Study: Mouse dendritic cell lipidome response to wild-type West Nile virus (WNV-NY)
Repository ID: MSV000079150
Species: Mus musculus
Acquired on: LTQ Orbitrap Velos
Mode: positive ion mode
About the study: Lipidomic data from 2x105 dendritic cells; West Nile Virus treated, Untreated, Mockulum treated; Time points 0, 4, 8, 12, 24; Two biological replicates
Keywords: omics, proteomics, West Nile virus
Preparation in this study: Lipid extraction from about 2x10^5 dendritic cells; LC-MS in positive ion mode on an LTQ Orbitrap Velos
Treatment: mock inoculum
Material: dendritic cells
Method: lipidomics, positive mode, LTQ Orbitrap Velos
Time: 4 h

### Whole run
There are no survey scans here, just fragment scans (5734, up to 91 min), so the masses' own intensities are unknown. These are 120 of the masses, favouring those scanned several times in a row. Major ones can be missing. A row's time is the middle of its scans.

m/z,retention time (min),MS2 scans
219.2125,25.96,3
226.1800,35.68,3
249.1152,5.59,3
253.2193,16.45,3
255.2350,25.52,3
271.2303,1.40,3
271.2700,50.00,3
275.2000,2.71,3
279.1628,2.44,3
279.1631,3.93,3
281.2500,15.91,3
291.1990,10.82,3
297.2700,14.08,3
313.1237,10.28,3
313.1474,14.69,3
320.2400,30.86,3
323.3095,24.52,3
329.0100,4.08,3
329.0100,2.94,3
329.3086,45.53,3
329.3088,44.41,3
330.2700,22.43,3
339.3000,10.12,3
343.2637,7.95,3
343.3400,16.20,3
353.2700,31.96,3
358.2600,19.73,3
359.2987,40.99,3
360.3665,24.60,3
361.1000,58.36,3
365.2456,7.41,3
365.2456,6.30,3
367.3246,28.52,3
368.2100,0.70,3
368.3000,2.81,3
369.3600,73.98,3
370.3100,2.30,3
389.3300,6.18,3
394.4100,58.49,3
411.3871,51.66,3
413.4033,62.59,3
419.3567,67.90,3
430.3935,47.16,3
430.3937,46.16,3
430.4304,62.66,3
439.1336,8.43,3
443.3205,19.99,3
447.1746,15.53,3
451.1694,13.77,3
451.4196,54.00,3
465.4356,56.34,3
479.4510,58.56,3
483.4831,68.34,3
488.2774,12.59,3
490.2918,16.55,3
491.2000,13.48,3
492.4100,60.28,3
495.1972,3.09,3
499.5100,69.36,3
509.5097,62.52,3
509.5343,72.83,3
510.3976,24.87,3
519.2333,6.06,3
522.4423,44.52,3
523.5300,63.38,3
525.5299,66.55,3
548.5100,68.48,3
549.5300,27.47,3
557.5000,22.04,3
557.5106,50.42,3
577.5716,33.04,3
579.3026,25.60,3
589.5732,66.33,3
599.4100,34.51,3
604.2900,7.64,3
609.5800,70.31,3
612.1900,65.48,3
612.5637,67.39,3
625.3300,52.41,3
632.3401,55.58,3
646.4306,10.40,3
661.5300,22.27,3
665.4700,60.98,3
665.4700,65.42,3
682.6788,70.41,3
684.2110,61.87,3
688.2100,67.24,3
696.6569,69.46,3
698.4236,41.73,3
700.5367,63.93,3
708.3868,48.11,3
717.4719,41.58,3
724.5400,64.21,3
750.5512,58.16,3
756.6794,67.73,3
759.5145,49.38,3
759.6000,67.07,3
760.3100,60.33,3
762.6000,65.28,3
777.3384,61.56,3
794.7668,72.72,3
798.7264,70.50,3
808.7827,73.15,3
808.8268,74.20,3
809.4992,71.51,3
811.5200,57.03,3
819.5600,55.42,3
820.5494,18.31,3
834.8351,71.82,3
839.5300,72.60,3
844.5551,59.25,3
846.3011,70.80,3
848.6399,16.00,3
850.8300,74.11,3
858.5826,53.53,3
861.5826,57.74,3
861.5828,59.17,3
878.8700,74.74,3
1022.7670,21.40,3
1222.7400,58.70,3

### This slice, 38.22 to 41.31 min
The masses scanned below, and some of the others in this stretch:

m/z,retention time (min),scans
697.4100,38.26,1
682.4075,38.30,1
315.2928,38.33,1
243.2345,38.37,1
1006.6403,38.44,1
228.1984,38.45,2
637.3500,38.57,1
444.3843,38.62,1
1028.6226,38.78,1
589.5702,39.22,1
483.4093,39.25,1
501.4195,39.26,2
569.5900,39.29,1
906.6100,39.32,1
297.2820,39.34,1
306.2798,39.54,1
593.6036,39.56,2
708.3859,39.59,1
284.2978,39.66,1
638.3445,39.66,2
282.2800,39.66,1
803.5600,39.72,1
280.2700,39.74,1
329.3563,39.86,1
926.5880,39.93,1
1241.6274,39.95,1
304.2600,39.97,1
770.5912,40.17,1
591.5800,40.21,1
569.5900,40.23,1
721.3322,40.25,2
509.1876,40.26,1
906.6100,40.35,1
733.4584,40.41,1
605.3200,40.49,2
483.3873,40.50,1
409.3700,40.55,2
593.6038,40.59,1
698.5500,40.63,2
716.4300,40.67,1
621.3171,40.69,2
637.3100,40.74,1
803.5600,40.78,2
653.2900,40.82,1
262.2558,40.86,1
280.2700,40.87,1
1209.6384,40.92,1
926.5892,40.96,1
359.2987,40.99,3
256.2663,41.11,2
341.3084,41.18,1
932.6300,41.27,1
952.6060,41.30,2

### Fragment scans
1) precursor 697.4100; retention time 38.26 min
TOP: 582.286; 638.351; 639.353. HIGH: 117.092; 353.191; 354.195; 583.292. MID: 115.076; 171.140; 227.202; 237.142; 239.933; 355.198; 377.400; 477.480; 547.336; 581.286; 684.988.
Candidate ion formulas, none certain: C37H58N2NaO9+, score 0.17.

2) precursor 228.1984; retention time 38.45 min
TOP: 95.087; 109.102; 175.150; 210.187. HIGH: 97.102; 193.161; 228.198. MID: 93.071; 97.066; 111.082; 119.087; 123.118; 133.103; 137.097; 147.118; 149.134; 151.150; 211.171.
Assigned ions: 210.187 C13H24NO+, 109.102 C8H13+, 95.087 C7H11+. C13H26NO2+; most likely C13H25NO2 as [M+H]+. No structure assigned. Estimated probability 0.97. Likely class: Fatty Acyls.
Chance of each structure for C13H25NO2 [M+H]+:
  13-aminotridec-8-enoic acid, NCCCCC=CCCCCCCC(=O)O: 0.32
  not listed: 0.68

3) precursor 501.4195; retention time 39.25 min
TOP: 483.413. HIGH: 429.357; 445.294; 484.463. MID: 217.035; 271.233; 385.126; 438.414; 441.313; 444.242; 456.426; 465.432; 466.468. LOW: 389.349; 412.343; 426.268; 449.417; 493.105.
Tentative composition C29H57O6+.

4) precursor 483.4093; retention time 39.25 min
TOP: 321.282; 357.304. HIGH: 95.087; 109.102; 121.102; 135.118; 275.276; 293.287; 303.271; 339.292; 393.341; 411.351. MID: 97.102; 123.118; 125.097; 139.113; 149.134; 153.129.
Candidate ion formulas, none certain: C29H55O5+, score 0.68. Top candidate: [M+H]+ of C29H54O5. Under C29H55O5+: peaks explained: 357.304 C21H41O4+, 321.282 C21H37O2+.

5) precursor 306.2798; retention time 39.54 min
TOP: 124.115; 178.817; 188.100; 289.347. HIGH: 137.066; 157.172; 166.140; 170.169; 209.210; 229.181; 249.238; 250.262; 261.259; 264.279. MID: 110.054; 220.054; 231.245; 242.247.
Neutral losses: CH3NO to 261.259.

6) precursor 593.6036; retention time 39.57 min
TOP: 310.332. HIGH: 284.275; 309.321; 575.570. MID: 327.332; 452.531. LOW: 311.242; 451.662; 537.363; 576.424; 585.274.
Tentative composition C38H77N2O2+. A better scan would help confirm this.

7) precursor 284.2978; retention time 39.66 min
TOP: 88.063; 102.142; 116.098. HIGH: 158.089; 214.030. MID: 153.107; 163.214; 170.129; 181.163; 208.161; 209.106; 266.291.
Ion formula C18H38NO+; adduct and structure open.

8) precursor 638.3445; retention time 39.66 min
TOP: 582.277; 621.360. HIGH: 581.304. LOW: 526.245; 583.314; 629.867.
Tentative composition C33H54NO7P2+. Another ion of the same compound would help confirm this.

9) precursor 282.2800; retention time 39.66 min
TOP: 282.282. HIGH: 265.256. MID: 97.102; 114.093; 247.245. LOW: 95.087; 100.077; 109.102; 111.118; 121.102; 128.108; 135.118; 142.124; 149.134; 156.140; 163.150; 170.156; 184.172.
Tentatively the lipid FA 18:1 amide (C18H35NO, [M+H]+). Estimated probability 0.50.

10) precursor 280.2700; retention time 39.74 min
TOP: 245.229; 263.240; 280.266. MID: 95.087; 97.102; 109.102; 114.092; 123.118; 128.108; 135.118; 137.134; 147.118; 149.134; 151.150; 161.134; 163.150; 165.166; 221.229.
No confident match or formula.

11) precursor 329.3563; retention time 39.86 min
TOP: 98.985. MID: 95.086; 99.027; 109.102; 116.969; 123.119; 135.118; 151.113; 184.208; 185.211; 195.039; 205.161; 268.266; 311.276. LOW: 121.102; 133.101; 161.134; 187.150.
By mass alone: 123.119 C9H15+, 109.102 C8H13+, 95.086 C7H11+.

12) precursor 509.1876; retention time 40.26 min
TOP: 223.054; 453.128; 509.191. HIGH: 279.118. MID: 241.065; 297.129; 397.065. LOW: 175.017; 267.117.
Reads as metal adduct ion. Estimated probability 0.66.

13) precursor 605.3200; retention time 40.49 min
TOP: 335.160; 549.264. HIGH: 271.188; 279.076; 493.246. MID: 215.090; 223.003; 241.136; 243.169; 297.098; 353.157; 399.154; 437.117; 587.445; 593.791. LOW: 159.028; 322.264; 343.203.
Ion formula C33H51O6P2+; adduct and structure open. A better scan would help confirm this.

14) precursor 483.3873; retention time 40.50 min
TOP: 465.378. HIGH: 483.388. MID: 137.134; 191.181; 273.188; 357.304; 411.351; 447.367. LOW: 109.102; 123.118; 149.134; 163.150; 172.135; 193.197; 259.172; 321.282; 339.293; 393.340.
Fragment formulas: 465.378 C32H49O2+, 447.367 C32H47O+, 321.282 C21H37O2+, 273.188 C18H25O2+, 191.181 C14H23+, 137.134 C10H17+. C32H51O3+; most likely C32H50O3 as [M+H]+. No structure assigned. Estimated probability 0.84.

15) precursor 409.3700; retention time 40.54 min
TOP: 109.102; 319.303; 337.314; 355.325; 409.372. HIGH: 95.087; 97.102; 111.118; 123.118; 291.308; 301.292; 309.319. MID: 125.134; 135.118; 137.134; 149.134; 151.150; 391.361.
Ion formula C26H49O3+; adduct and structure open. Estimated probability 0.93.

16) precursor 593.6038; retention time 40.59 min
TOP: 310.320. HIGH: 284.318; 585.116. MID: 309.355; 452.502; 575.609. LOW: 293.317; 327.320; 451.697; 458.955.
C38H77N2O2+; most likely C38H76N2O2 as [M+H]+. No structure assigned.

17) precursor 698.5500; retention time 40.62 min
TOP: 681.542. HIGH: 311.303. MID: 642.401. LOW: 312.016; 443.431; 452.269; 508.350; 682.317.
Reads as inorganic or metal-containing ion. A better scan would help confirm this. Estimated probability 0.78.

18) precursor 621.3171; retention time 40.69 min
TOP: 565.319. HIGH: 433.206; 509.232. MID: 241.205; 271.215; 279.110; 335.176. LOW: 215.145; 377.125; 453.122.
Ion formula C33H51O7P2+; adduct and structure open. A better scan would help confirm this.

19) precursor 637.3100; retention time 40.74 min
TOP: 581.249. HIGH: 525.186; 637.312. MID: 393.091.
Neutral losses: C4H8 to 581.249. Candidate ion formulas, none certain: C29H49O15+, score 0.47.

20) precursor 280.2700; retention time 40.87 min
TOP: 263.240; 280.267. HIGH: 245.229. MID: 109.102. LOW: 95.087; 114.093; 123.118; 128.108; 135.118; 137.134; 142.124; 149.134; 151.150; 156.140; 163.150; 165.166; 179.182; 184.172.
No annotation.

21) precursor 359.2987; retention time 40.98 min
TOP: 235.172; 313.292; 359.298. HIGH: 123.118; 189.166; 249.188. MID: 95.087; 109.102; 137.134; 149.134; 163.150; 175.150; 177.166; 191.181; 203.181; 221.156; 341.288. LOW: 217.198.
Fragment formulas: 313.292 C23H37+, 249.188 C16H25O2+, 235.172 C15H23O2+, 203.181 C15H23+, 189.166 C14H21+, 123.118 C9H15+. Ion formula C24H39O2+; adduct and structure open. Estimated probability 0.96. Likely class: Prenol lipids.

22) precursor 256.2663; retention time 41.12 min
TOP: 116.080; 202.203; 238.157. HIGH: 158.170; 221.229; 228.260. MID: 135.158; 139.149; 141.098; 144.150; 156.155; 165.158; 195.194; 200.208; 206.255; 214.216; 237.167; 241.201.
Neutral losses: H2O + NH3 to 221.229. By mass alone: 139.149 C10H19+.

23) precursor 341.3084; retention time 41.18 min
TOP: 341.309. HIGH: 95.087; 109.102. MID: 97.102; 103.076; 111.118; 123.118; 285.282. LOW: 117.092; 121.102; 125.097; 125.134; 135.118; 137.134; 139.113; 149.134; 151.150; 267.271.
Fragment formulas: 109.102 C8H13+, 95.087 C7H11+. Likely the lipid MG 18:0 (C21H42O4, [M+H-H2O]+). Estimated probability 0.82.

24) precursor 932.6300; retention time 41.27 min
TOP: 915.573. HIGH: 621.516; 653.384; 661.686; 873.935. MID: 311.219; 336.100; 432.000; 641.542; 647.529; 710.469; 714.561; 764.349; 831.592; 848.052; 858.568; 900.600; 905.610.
Assigned product ions: 641.542 C38H73O7+, 621.516 C38H69O6+. Tentative composition C49H91NO13P+.

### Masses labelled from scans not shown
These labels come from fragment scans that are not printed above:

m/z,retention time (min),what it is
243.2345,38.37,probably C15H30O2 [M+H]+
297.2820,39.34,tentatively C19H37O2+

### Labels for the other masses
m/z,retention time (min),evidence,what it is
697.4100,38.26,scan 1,unassigned
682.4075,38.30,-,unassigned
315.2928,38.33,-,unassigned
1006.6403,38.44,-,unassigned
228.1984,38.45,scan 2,probably C13H25NO2 [M+H]+
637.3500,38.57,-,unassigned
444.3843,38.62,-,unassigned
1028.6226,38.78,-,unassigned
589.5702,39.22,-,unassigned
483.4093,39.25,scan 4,unassigned
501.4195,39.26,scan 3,tentatively C29H57O6+
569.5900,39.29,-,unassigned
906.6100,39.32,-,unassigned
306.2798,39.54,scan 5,unassigned
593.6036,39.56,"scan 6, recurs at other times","tentatively C38H77N2O2+ (perhaps background, or a peak's tail)"
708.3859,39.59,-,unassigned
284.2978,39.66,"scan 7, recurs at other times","probably C18H38NO+ (perhaps background, or a peak's tail)"
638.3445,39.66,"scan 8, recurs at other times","tentatively C33H54NO7P2+ (perhaps background, or a peak's tail)"
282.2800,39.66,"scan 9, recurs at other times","tentatively FA 18:1 amide, C18H35NO [M+H]+, usually a lab contaminant (perhaps background, or a peak's tail)"
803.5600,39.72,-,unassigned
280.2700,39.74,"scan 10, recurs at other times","unassigned (perhaps background, or a peak's tail)"
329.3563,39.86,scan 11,unassigned
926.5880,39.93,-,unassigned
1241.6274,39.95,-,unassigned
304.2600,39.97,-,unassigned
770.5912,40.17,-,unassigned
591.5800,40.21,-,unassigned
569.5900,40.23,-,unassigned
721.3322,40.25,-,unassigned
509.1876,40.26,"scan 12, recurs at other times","probably a metal adduct ion (perhaps background, or a peak's tail)"
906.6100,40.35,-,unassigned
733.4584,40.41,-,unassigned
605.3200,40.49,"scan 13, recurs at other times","probably C33H51O6P2+ (perhaps background, or a peak's tail)"
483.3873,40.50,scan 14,probably C32H50O3 [M+H]+
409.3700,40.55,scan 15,C26H49O3+
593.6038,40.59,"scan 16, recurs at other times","probably C38H76N2O2 [M+H]+ (perhaps background, or a peak's tail)"
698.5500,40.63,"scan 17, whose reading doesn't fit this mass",unassigned
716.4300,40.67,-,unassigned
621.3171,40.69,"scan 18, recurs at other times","probably C33H51O7P2+ (perhaps background, or a peak's tail)"
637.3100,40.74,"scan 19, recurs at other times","unassigned (perhaps background, or a peak's tail)"
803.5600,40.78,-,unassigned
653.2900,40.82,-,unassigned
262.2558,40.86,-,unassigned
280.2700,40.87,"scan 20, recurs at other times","unassigned (perhaps background, or a peak's tail)"
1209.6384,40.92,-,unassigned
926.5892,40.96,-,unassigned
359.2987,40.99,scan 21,C24H39O2+
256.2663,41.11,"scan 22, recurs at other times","unassigned (perhaps background, or a peak's tail)"
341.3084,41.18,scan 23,"likely MG 18:0, C21H42O4 [M+H-H2O]+"
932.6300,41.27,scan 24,tentatively C49H91NO13P+
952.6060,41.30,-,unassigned